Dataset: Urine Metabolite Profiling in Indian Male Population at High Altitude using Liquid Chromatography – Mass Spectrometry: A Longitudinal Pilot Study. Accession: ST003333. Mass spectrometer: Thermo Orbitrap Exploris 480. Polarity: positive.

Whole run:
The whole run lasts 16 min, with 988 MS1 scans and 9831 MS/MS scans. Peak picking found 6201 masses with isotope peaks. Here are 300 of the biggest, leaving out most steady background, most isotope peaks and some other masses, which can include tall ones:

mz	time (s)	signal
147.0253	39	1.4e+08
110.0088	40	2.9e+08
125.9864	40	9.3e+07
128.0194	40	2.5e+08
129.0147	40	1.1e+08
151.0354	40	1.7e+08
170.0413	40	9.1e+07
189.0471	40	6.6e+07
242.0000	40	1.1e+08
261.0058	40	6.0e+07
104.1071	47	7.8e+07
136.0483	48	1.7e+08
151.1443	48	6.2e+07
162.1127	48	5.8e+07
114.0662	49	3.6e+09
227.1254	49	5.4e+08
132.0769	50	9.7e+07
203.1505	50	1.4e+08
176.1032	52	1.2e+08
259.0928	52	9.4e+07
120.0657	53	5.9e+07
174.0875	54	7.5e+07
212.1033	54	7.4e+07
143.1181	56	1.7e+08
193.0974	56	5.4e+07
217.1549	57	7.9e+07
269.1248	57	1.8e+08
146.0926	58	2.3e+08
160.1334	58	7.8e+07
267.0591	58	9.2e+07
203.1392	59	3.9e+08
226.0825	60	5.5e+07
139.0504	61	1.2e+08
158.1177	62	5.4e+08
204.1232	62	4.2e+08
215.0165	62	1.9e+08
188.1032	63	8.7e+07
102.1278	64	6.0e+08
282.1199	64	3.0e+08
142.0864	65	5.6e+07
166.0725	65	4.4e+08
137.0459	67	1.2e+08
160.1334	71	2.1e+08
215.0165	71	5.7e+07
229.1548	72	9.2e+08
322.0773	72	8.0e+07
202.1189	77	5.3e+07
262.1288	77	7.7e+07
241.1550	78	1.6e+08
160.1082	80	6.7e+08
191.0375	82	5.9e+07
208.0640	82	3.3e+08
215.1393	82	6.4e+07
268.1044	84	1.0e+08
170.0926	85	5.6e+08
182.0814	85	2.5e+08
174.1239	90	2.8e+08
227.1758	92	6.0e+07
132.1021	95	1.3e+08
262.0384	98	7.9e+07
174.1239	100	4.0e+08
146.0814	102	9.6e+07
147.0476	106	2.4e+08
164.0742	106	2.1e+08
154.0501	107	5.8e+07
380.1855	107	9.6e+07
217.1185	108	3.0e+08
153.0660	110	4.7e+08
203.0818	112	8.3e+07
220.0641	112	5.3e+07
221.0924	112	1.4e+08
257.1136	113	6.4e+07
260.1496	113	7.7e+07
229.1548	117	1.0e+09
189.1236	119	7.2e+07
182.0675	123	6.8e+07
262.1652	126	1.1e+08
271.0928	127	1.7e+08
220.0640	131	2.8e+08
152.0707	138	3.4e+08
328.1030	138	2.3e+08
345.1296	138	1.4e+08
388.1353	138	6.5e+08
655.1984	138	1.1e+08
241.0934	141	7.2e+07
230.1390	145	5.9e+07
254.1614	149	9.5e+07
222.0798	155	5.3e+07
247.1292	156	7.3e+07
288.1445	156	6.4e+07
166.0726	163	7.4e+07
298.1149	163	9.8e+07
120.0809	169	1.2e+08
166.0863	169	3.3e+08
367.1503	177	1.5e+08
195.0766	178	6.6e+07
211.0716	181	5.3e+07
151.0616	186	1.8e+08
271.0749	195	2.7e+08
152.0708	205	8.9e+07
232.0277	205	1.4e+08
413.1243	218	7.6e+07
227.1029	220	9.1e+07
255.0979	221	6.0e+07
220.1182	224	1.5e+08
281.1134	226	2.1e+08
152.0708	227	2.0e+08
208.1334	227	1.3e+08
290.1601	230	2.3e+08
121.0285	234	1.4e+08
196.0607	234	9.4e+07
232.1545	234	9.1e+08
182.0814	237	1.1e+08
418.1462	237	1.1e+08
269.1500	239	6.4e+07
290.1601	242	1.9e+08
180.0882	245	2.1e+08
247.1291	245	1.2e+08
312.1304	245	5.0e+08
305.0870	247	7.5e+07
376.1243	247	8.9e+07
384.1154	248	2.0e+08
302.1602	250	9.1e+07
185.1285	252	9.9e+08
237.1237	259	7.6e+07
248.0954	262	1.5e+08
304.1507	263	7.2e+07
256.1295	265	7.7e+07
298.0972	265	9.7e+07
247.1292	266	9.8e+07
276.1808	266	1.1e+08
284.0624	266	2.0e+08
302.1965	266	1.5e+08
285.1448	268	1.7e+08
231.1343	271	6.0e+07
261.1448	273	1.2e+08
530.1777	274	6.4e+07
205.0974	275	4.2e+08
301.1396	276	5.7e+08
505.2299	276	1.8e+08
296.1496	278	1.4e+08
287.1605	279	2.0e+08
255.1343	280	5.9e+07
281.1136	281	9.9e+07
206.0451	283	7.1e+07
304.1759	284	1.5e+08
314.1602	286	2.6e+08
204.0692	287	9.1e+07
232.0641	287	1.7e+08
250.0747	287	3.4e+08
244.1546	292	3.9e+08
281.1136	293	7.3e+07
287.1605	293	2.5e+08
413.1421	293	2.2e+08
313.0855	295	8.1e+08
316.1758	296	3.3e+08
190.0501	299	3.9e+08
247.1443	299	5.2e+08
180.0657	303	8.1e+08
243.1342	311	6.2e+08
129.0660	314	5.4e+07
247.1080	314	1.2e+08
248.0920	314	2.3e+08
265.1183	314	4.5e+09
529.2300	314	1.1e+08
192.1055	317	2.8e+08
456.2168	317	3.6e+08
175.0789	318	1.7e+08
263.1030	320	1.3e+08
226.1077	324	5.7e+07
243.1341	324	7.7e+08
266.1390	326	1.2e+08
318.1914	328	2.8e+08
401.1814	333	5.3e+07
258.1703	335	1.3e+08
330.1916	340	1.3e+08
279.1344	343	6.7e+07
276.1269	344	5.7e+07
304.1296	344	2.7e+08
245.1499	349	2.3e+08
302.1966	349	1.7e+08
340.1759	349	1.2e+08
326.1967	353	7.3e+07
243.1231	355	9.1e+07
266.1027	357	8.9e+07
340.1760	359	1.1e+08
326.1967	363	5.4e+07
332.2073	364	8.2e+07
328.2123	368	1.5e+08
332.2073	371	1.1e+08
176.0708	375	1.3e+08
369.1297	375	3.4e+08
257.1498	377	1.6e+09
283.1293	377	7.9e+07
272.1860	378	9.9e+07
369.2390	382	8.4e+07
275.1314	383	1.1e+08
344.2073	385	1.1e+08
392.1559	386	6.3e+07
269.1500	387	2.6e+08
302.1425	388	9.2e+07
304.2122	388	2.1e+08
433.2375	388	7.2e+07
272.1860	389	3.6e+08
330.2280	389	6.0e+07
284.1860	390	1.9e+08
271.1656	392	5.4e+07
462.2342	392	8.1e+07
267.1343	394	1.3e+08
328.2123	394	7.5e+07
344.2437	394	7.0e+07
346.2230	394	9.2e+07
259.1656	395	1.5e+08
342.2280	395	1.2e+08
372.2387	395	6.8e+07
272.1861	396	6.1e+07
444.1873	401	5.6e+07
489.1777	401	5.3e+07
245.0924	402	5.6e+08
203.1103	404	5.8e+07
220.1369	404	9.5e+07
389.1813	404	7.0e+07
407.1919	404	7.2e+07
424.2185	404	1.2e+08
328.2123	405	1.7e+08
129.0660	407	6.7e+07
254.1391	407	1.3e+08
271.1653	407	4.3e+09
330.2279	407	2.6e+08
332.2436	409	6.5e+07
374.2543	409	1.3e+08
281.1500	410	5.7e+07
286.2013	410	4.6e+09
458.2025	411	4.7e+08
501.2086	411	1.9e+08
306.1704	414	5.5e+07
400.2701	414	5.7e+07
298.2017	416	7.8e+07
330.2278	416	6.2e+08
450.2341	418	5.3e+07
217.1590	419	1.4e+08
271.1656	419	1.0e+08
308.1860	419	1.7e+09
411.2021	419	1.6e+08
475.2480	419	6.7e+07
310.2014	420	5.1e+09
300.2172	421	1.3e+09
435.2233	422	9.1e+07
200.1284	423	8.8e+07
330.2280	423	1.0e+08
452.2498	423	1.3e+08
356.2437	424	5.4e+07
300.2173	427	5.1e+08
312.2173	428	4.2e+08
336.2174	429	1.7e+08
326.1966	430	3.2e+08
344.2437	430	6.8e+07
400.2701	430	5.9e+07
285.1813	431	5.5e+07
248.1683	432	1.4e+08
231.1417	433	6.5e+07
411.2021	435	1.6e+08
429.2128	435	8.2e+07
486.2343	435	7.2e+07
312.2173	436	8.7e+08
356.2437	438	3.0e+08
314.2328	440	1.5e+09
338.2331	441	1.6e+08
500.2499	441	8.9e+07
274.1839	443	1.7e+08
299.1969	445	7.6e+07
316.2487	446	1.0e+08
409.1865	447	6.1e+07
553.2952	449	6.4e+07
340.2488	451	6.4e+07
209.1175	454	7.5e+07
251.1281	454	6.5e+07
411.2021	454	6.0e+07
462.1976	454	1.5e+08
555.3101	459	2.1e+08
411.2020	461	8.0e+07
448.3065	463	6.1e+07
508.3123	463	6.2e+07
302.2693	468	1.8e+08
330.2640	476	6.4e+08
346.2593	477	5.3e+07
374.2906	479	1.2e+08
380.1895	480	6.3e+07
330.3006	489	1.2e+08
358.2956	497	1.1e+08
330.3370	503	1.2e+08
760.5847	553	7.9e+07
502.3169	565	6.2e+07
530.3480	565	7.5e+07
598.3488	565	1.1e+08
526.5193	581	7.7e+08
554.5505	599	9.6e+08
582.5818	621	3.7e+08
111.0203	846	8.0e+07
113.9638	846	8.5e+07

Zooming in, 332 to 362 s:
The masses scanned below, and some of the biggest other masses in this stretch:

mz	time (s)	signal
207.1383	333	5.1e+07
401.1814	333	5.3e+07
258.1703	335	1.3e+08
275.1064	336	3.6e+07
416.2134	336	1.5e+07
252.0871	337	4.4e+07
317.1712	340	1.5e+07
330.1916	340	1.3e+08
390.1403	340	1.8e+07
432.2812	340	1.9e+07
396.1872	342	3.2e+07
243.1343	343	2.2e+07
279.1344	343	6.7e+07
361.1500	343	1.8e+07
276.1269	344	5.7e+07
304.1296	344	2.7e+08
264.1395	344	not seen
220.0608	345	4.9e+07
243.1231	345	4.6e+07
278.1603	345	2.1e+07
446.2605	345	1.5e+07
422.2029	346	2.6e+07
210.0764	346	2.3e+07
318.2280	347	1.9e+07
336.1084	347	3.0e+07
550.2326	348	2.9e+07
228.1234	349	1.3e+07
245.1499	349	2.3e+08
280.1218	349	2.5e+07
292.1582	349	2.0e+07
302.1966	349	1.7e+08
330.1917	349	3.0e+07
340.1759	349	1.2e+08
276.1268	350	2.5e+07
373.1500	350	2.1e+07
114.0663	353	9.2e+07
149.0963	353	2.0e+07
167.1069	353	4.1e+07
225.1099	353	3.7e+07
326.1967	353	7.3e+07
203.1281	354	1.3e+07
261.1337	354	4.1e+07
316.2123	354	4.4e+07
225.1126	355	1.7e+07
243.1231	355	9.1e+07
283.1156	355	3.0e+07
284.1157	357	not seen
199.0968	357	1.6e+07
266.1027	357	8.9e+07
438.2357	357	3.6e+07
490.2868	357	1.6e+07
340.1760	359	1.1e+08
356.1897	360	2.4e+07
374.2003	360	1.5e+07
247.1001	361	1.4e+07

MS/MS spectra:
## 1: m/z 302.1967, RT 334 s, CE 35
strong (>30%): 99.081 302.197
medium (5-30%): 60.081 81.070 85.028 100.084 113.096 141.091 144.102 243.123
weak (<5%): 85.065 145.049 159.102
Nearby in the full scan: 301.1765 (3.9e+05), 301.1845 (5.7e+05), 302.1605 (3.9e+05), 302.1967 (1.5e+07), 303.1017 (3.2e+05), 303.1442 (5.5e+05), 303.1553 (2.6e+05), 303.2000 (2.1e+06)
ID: Likely formula C15H27NO5 ([M+H]+, ion C15H28NO5+). (p = 0.93).
Ranked candidates for C15H27NO5 [M+H]+:
  CC1CCCC(CC(=O)OC(CC(=O)[O-])C[N+](C)(C)C)O1 (in silico), p=12%
  CCC1CCC(CC(=O)OC(CC(=O)[O-])C[N+](C)(C)C)O1 (in silico), p=3%
  not listed, p=85%
Peaks:
  60.081 = C3H10N+
  81.070 = C6H9+
  85.028 = C4H5O2+
  99.081 = C6H11O+
  113.096 = C7H13O+
  141.091 = C8H13O2+
  144.102 = C7H14NO2+
  243.123 = C12H19O5+ loss of C3H9N
  302.197 = C15H28NO5+ precursor

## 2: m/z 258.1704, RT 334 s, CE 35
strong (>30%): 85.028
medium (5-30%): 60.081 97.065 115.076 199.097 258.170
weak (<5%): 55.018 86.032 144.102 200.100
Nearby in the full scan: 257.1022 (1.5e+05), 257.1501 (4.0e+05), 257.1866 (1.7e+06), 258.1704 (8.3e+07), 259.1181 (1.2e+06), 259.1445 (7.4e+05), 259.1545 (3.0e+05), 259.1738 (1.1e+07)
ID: Fragments are those of a acylcarnitine. Mass fits CAR 6:1, C13H23NO4, as [M+H]+.
Peaks:
  60.081 = C3H10N+
  85.028 = C4H5O2+
  97.065 = C6H9O+
  115.076 = C6H11O2+
  199.097 = C10H15O4+ loss of C3H9N
  258.170 = C13H24NO4+ precursor

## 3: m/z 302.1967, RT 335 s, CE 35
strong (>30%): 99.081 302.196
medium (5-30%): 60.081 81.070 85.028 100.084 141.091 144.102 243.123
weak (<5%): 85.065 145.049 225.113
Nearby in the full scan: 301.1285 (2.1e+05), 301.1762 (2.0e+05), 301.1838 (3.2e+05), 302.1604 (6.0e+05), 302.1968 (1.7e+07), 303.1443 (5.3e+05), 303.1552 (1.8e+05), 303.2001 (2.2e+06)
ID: Likely formula C15H27NO5 ([M+H]+, ion C15H28NO5+). (p = 0.93).
Ranked candidates for C15H27NO5 [M+H]+:
  CC1CCCC(CC(=O)OC(CC(=O)[O-])C[N+](C)(C)C)O1 (in silico), p=12%
  CCC1CCC(CC(=O)OC(CC(=O)[O-])C[N+](C)(C)C)O1 (in silico), p=3%
  not listed, p=85%
Peaks:
  60.081 = C3H10N+
  81.070 = C6H9+
  85.028 = C4H5O2+
  99.081 = C6H11O+
  141.091 = C8H13O2+
  144.102 = C7H14NO2+
  145.049 = C6H9O4+
  243.123 = C12H19O5+ loss of C3H9N
  302.196 = C15H28NO5+ precursor

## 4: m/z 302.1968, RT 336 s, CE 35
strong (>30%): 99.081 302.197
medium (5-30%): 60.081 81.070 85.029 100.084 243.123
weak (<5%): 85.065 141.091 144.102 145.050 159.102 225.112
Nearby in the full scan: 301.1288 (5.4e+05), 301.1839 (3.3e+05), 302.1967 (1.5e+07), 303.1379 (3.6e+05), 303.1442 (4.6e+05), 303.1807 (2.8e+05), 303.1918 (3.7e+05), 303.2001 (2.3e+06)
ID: Likely formula C15H27NO5 ([M+H]+, ion C15H28NO5+). (p = 0.93).
Ranked candidates for C15H27NO5 [M+H]+:
  CC1CCCC(CC(=O)OC(CC(=O)[O-])C[N+](C)(C)C)O1 (in silico), p=12%
  CCC1CCC(CC(=O)OC(CC(=O)[O-])C[N+](C)(C)C)O1 (in silico), p=3%
  not listed, p=85%
Peaks:
  60.081 = C3H10N+
  81.070 = C6H9+
  85.029 = C4H5O2+
  85.065 = C5H9O+
  99.081 = C6H11O+
  141.091 = C8H13O2+
  225.112 = C12H17O4+
  243.123 = C12H19O5+ loss of C3H9N
  302.197 = C15H28NO5+ precursor

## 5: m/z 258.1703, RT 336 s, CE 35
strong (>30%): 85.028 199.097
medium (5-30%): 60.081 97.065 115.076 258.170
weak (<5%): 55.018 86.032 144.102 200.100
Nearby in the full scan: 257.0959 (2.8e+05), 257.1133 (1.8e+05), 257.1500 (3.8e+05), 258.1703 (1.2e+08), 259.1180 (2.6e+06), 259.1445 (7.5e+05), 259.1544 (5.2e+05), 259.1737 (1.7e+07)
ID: Lipid: CAR 6:1 (C13H23NO4, [M+H]+). Double-bond position and branching are not determined.
Peaks:
  60.081 = C3H10N+
  85.028 = C4H5O2+
  97.065 = C6H9O+
  115.076 = C6H11O2+
  199.097 = C10H15O4+ loss of C3H9N
  258.170 = C13H24NO4+ precursor

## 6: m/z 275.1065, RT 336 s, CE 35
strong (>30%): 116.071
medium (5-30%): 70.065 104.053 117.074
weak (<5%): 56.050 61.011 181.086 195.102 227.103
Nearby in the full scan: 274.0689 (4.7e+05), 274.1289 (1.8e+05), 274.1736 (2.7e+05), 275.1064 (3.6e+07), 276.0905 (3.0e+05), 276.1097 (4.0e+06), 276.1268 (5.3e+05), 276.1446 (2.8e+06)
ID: Likely formula C11H18N2O4S ([M+H]+, ion C11H19N2O4S+). (p = 1.00).
Ranked candidates for C11H18N2O4S [M+H]+:
  CSCCC(NC=O)C(=O)N1CCCC1C(=O)O (in silico), p=23%
  not listed, p=77%
Peaks:
  56.050 = C3H6N+
  70.065 = C4H8N+
  104.053 = C4H10NS+
  116.071 = C5H10NO2+

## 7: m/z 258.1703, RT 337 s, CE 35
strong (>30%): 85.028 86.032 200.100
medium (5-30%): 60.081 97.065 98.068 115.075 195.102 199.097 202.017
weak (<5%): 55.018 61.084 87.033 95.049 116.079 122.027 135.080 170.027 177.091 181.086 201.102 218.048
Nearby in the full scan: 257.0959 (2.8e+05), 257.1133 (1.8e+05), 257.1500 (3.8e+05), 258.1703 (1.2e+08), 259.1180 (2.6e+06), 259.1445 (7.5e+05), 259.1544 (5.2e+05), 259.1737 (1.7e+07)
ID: Level 3: CAR 6:1 | C13H23NO4 | [M+H]+. Double-bond position and branching are not determined.
Peaks:
  60.081 = C3H10N+
  85.028 = C4H5O2+
  97.065 = C6H9O+
  115.075 = C6H11O2+
  177.091 = C11H13O2+
  195.102 = C11H15O3+
  199.097 = C10H15O4+ loss of C3H9N

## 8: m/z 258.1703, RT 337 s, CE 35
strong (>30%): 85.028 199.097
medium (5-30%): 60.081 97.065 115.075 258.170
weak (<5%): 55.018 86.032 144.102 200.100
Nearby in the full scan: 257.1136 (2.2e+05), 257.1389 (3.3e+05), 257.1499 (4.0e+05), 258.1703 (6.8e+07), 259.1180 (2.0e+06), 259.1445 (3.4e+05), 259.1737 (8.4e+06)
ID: [M+H]+ of CAR 6:1, C13H23NO4 (rule-based lipid annotation). The chain is known only by its carbons and double bonds.
Peaks:
  60.081 = C3H10N+
  85.028 = C4H5O2+
  97.065 = C6H9O+
  115.075 = C6H11O2+
  199.097 = C10H15O4+ loss of C3H9N
  258.170 = C13H24NO4+ precursor

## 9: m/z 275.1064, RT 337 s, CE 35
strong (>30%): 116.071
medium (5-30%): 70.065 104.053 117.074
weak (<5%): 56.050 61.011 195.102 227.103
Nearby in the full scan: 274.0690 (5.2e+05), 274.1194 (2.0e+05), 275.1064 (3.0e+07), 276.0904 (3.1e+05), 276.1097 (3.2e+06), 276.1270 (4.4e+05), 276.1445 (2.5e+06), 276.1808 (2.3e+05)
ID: Likely formula C11H18N2O4S ([M+H]+, ion C11H19N2O4S+). (p = 1.00).
Ranked candidates for C11H18N2O4S [M+H]+:
  CSCCC(NC=O)C(=O)N1CCCC1C(=O)O (in silico), p=23%
  not listed, p=77%
Peaks:
  56.050 = C3H6N+
  70.065 = C4H8N+
  104.053 = C4H10NS+
  116.071 = C5H10NO2+
  195.102 = C11H15O3+ loss of H4N2OS

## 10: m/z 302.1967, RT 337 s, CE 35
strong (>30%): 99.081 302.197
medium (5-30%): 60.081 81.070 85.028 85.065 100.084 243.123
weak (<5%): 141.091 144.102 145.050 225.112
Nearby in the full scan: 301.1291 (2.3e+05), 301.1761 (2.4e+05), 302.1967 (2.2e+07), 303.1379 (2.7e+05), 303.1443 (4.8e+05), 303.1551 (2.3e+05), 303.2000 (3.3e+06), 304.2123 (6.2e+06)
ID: Likely formula C15H27NO5 ([M+H]+, ion C15H28NO5+). (p = 0.94).
Ranked candidates for C15H27NO5 [M+H]+:
  CC1CCCC(CC(=O)OC(CC(=O)[O-])C[N+](C)(C)C)O1 (in silico), p=12%
  CCC1CCC(CC(=O)OC(CC(=O)[O-])C[N+](C)(C)C)O1 (in silico), p=3%
  not listed, p=85%
Peaks:
  60.081 = C3H10N+
  81.070 = C6H9+
  85.028 = C4H5O2+
  85.065 = C5H9O+
  99.081 = C6H11O+
  243.123 = C12H19O5+ loss of C3H9N
  302.197 = C15H28NO5+ precursor

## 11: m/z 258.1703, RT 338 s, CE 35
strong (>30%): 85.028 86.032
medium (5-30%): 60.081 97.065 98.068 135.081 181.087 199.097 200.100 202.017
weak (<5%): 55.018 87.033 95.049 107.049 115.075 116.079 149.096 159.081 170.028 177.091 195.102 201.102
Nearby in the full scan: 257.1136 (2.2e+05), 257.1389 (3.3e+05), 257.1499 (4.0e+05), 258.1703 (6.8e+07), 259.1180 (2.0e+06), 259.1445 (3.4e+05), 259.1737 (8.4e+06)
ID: Lipid: CAR 6:1 (C13H23NO4, [M+H]+). Double-bond position and branching are not determined.
Peaks:
  60.081 = C3H10N+
  85.028 = C4H5O2+
  95.049 = C6H7O+
  97.065 = C6H9O+
  135.081 = C9H11O+
  181.087 = C10H13O3+
  195.102 = C11H15O3+
  199.097 = C10H15O4+ loss of C3H9N

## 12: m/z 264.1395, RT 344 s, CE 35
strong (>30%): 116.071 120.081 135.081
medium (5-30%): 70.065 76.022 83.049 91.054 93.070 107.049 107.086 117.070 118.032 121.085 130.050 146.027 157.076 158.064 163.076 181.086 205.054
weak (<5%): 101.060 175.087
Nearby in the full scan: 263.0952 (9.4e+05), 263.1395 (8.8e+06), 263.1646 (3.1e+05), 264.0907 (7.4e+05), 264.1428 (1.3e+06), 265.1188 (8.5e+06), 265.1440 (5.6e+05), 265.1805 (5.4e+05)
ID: By mass alone: 130.050 C5H8NO3+, 120.081 C8H10N+, 117.070 C9H9+, 116.071 C5H10NO2+, 107.049 C7H7O+, 93.070 C7H9+, 91.054 C7H7+, 83.049 C5H7O+, 70.065 C4H8N+. Often a marker: 120.081 (phenylalanine immonium), 91.054 (benzyl or tropylium), 70.065 (proline immonium); isomers are possible. No formula scored well. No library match.

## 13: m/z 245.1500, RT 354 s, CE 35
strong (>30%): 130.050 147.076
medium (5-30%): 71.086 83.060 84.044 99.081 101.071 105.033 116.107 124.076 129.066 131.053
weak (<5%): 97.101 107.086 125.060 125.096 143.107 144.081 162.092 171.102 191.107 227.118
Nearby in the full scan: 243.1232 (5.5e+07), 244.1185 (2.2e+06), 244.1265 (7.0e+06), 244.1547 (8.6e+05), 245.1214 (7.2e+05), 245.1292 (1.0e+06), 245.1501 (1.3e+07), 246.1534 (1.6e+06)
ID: [M+H]+ of C11H20N2O4; probably hexanoylglutamine, CCCCCC(=O)NC(CCC(N)=O)C(=O)O or a near isomer. (p = 0.83).
Ranked candidates for C11H20N2O4 [M+H]+:
  hexanoylglutamine, CCCCCC(=O)NC(CCC(N)=O)C(=O)O, p=45%
  isocaproylglutamine, CC(C)CCC(=O)NC(CCC(N)=O)C(=O)O, p=29%
  not listed, p=26%
Peaks:
  71.086 = C5H11+
  83.060 = C4H7N2+
  84.044 = C4H6NO+
  99.081 = C6H11O+
  101.071 = C4H9N2O+
  105.033 = C7H5O+
  116.107 = C6H14NO+
  124.076 = C7H10NO+
  129.066 = C5H9N2O2+
  130.050 = C5H8NO3+
  147.076 = C5H11N2O3+ loss of C6H10O
  162.092 = C10H12NO+

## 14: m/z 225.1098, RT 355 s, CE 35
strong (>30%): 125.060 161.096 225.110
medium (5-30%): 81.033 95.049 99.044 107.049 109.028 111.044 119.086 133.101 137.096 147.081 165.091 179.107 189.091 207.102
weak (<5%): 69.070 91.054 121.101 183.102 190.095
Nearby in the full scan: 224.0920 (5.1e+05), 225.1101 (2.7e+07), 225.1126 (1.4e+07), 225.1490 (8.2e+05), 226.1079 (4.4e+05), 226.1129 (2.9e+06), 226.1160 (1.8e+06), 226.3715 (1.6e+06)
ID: Ion formula probably C10H18NaO4+. The call may need more than this one scan. (p = 0.71).
Peaks:
  69.070 = C5H9+
  81.033 = C5H5O+
  91.054 = C7H7+
  95.049 = C6H7O+
  99.044 = C5H7O2+
  107.049 = C7H7O+
  109.028 = C6H5O2+
  111.044 = C6H7O2+
  119.086 = C9H11+
  121.101 = C9H13+
  125.060 = C7H9O2+
  133.101 = C10H13+
  137.096 = C9H13O+
  147.081 = C10H11O+
  165.091 = C10H13O2+
  183.102 = C10H15O3+
  225.110 = C10H18NaO4+ precursor

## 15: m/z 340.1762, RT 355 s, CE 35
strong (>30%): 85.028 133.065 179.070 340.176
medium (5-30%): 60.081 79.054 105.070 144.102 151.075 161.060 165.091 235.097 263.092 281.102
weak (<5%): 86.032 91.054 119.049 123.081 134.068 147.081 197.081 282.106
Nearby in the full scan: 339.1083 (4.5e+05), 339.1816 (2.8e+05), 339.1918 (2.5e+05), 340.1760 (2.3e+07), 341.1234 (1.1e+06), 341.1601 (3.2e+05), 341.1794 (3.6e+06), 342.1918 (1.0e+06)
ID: A weak lead: CAR 10:4;O2, C17H25NO6, [M+H]+. (p = 0.53).
Peaks:
  60.081 = C3H10N+
  79.054 = C6H7+
  85.028 = C4H5O2+
  105.070 = C8H9+
  119.049 = C8H7O+
  123.081 = C8H11O+
  133.065 = C9H9O+
  144.102 = C7H14NO2+
  147.081 = C10H11O+
  151.075 = C9H11O2+
  161.060 = C10H9O2+
  165.091 = C10H13O2+
  179.070 = C10H11O3+
  197.081 = C10H13O4+
  235.097 = C13H15O4+
  263.092 = C14H15O5+
  281.102 = C14H17O6+ loss of C3H9N
  340.176 = C17H26NO6+ precursor

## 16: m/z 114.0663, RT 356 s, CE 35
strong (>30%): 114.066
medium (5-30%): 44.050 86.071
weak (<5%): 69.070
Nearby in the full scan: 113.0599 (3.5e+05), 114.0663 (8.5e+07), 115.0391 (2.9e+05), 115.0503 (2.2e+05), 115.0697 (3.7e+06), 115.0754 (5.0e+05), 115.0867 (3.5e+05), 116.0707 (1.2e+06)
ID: Likely formula C4H7N3O ([M+H]+, ion C4H8N3O+). (p = 0.90).
Ranked candidates for C4H7N3O [M+H]+:
  Creatinine, CN1CC(=O)NC1=N, p=36%
  not listed, p=64%
Peaks:
  44.050 = C2H6N+ loss of C2H2N2O
  86.071 = C3H8N3+ loss of CO
  114.066 = C4H8N3O+ precursor

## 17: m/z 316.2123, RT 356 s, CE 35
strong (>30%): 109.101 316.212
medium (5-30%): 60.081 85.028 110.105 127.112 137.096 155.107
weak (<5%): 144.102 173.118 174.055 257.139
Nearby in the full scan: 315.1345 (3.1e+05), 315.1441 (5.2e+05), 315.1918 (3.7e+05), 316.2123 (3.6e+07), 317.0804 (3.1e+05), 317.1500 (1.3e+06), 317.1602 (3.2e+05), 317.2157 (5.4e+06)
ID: A weak lead: CAR 9:1;O, C16H29NO5, [M+H]+. (p = 0.69).
Peaks:
  60.081 = C3H10N+
  85.028 = C4H5O2+
  109.101 = C8H13+
  127.112 = C8H15O+
  137.096 = C9H13O+
  144.102 = C7H14NO2+
  155.107 = C9H15O2+
  173.118 = C9H17O3+
  257.139 = C13H21O5+ loss of C3H9N
  316.212 = C16H30NO5+ precursor

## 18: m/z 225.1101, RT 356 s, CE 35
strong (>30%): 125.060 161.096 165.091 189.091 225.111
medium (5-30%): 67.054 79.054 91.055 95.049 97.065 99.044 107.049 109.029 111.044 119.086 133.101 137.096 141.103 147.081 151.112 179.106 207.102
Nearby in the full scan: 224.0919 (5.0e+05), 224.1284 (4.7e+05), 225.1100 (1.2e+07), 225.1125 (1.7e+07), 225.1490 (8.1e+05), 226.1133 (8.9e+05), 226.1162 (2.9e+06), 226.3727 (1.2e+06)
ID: Ion formula probably C10H18NaO4+. The call may need more than this one scan. (p = 0.74).
Peaks:
  67.054 = C5H7+
  79.054 = C6H7+
  91.055 = C7H7+
  95.049 = C6H7O+
  97.065 = C6H9O+
  99.044 = C5H7O2+
  107.049 = C7H7O+
  109.029 = C6H5O2+
  111.044 = C6H7O2+
  119.086 = C9H11+
  125.060 = C7H9O2+
  133.101 = C10H13+
  137.096 = C9H13O+
  147.081 = C10H11O+
  151.112 = C10H15O+
  165.091 = C10H13O2+
  225.111 = C10H18NaO4+ precursor

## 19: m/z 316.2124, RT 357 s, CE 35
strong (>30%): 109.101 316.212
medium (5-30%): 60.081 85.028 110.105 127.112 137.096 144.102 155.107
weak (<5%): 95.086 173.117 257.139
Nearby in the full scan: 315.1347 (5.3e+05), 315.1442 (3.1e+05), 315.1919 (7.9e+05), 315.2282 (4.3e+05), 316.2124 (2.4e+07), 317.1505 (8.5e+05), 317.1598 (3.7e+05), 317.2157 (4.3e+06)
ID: A weak lead: CAR 9:1;O, C16H29NO5, [M+H]+. (p = 0.69).
Peaks:
  60.081 = C3H10N+
  85.028 = C4H5O2+
  109.101 = C8H13+
  127.112 = C8H15O+
  137.096 = C9H13O+
  144.102 = C7H14NO2+
  155.107 = C9H15O2+
  173.117 = C9H17O3+
  316.212 = C16H30NO5+ precursor

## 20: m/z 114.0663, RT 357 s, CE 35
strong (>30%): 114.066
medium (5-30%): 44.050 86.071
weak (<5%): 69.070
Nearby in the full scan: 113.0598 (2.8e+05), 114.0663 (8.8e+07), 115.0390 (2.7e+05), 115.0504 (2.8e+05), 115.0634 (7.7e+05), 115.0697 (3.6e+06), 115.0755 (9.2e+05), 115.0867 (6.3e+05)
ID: Likely formula C4H7N3O ([M+H]+, ion C4H8N3O+). (p = 0.88).
Ranked candidates for C4H7N3O [M+H]+:
  Creatinine, CN1CC(=O)NC1=N, p=36%
  not listed, p=64%
Peaks:
  44.050 = C2H6N+ loss of C2H2N2O
  86.071 = C3H8N3+ loss of CO
  114.066 = C4H8N3O+ precursor

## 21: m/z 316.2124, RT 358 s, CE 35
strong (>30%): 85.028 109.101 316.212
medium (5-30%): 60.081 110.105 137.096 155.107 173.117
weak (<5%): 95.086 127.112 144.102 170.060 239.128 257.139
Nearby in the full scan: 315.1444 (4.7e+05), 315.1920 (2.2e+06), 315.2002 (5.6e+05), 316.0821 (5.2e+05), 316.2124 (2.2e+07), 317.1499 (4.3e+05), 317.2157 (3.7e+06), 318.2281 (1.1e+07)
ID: A weak lead: CAR 9:1;O, C16H29NO5, [M+H]+. (p = 0.69).
Peaks:
  60.081 = C3H10N+
  85.028 = C4H5O2+
  109.101 = C8H13+
  137.096 = C9H13O+
  155.107 = C9H15O2+
  173.117 = C9H17O3+
  257.139 = C13H21O5+ loss of C3H9N
  316.212 = C16H30NO5+ precursor

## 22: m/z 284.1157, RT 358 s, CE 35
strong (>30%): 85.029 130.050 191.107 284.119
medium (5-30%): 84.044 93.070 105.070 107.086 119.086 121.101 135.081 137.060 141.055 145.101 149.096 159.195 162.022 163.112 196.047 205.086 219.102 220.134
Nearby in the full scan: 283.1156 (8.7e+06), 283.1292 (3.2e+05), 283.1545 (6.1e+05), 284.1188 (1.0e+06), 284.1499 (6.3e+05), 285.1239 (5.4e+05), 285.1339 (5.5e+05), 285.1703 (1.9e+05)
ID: By mass alone: 163.112 C11H15O+, 149.096 C10H13O+, 145.101 C11H13+, 137.060 C8H9O2+, 135.081 C9H11O+, 121.101 C9H13+, 119.086 C9H11+, 107.086 C8H11+, 105.070 C8H9+, 93.070 C7H9+, 85.029 C4H5O2+, 84.044 C4H6NO+. Often a marker: 84.044 (glutamate or glutamine fragment); isomers are possible. No formula scored well. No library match.

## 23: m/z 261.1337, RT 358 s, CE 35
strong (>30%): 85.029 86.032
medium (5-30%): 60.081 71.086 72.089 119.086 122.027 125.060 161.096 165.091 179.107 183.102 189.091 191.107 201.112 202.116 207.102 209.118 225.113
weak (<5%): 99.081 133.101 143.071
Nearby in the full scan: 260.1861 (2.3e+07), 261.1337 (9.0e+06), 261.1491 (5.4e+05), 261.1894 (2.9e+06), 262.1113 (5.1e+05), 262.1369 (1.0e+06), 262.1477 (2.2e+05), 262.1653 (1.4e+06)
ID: Likely formula C12H20O6 ([M+H]+, ion C12H21O6+). (p = 0.85).
Peaks:
  71.086 = C5H11+
  85.029 = C4H5O2+
  99.081 = C6H11O+
  119.086 = C9H11+
  125.060 = C7H9O2+
  133.101 = C10H13+
  143.071 = C7H11O3+
  161.096 = C11H13O+
  165.091 = C10H13O2+
  179.107 = C11H15O2+
  183.102 = C10H15O3+ loss of C2H6O3
  189.091 = C12H13O2+
  201.112 = C10H17O4+ loss of C2H4O2
  207.102 = C12H15O3+ loss of 3 H2O
  225.113 = C12H17O4+ loss of 2 H2O

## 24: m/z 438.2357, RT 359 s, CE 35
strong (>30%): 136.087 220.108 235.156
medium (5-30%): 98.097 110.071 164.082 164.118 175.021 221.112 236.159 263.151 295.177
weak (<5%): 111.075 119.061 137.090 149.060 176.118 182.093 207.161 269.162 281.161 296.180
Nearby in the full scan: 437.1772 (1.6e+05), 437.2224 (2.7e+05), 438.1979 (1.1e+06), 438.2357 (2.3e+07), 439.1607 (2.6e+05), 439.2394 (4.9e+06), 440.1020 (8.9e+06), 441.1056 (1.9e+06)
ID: Precursor loses C8H13NO5 to 235.156. By mass alone: 164.118 C9H14N3+, 136.087 C7H10N3+, 110.071 C5H8N3+, 98.097 C6H12N+. Often a marker: 110.071 (histidine immonium); isomers are possible. No formula scored well. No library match.

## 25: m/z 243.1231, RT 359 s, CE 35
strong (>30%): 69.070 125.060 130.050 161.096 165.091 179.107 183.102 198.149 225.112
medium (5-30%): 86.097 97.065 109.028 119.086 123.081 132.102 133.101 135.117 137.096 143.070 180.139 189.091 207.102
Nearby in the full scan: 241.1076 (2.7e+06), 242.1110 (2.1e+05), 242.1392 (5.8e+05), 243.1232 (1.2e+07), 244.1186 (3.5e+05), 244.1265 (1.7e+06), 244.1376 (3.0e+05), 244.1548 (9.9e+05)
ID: Appears at about the same time as scan 23, and the two masses fit one molecule, C12H20O6, as [M+H]+ there and [M+H-H2O]+ here. From this scan alone: Precursor loses H2O to 225.112, 3 H2O to 189.091, C2H4O2 to 183.102, CH2O2 + H2O to 179.107. By mass alone: 165.091 C10H13O2+, 143.070 C7H11O3+, 137.096 C9H13O+, 135.117 C10H15+, 133.101 C10H13+, 132.102 C6H14NO2+, 125.060 C7H9O2+, 123.081 C8H11O+, 119.086 C9H11+, 109.028 C6H5O2+, 97.065 C6H9O+, 86.097 C5H12N+, 69.070 C5H9+. Often a marker: 86.097 (leucine or isoleucine immonium); isomers are possible. No formula scored well. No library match.

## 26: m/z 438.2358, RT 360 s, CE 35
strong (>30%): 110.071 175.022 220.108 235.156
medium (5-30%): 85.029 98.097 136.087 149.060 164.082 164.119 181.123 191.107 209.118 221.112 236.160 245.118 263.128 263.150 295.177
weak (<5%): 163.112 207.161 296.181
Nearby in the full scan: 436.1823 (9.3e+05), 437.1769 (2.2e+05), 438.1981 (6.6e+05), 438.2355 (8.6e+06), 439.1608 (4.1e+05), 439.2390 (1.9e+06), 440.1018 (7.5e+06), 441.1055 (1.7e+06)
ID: Precursor loses C8H13NO5 to 235.156. By mass alone: 164.119 C9H14N3+, 136.087 C7H10N3+, 110.071 C5H8N3+, 98.097 C6H12N+, 85.029 C4H5O2+. Often a marker: 110.071 (histidine immonium); isomers are possible. No formula scored well. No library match.

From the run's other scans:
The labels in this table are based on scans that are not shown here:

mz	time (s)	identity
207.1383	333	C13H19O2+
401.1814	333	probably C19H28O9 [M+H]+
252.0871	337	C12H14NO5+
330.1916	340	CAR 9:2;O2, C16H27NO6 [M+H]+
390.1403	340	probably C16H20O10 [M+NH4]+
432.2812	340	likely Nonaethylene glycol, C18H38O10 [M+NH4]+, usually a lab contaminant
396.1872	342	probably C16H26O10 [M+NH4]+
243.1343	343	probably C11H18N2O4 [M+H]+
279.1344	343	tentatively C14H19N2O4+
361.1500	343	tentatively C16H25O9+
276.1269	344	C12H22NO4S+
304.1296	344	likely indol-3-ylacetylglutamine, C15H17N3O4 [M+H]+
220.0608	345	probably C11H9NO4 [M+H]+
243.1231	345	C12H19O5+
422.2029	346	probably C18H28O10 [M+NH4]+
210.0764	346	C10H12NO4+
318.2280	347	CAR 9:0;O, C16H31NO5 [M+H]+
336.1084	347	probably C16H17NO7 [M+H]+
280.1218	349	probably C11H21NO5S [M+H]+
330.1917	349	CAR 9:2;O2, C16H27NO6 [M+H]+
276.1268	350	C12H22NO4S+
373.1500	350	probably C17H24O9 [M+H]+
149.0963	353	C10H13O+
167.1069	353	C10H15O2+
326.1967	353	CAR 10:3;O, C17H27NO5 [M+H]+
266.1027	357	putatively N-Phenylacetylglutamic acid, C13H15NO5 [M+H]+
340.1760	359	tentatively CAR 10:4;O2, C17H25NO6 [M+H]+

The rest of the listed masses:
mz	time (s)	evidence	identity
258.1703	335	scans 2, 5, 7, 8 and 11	CAR 6:1, C13H23NO4 [M+H]+
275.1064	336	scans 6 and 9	probably C11H18N2O4S [M+H]+
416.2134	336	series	likely an ethoxylated polymer, in a series 44.026 Da apart in neutral mass
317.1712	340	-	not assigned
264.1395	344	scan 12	not assigned
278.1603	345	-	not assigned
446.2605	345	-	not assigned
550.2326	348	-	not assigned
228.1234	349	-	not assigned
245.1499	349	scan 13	likely hexanoylglutamine or an isomer, C11H20N2O4 [M+H]+
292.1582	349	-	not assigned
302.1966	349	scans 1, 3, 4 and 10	probably C15H27NO5 [M+H]+
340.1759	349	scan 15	tentatively CAR 10:4;O2, C17H25NO6 [M+H]+
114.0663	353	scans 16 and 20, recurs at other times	probably C4H7N3O [M+H]+ (perhaps background, or a peak's tail)
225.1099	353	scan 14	tentatively C10H18NaO4+
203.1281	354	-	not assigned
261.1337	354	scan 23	probably C12H20O6 [M+H]+
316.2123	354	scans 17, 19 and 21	tentatively CAR 9:1;O, C16H29NO5 [M+H]+
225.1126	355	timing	probably [M+H-2H2O]+ of the molecule that gives 261.1337 (C12H20O6)
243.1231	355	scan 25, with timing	probably [M+H-H2O]+ of the molecule that gives 261.1337 (C12H20O6)
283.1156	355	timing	probably [M+Na]+ of the molecule that gives 261.1337 (C12H20O6)
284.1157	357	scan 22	not assigned
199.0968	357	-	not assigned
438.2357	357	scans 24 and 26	not assigned
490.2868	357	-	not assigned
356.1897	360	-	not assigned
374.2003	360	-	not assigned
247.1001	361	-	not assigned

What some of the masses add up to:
- At 354 s, 4 masses probably come from one molecule, C12H20O6: 261.1337 [M+H]+, 283.1156 [M+Na]+, 243.1231 [M+H-H2O]+ and 225.1126 [M+H-2H2O]+.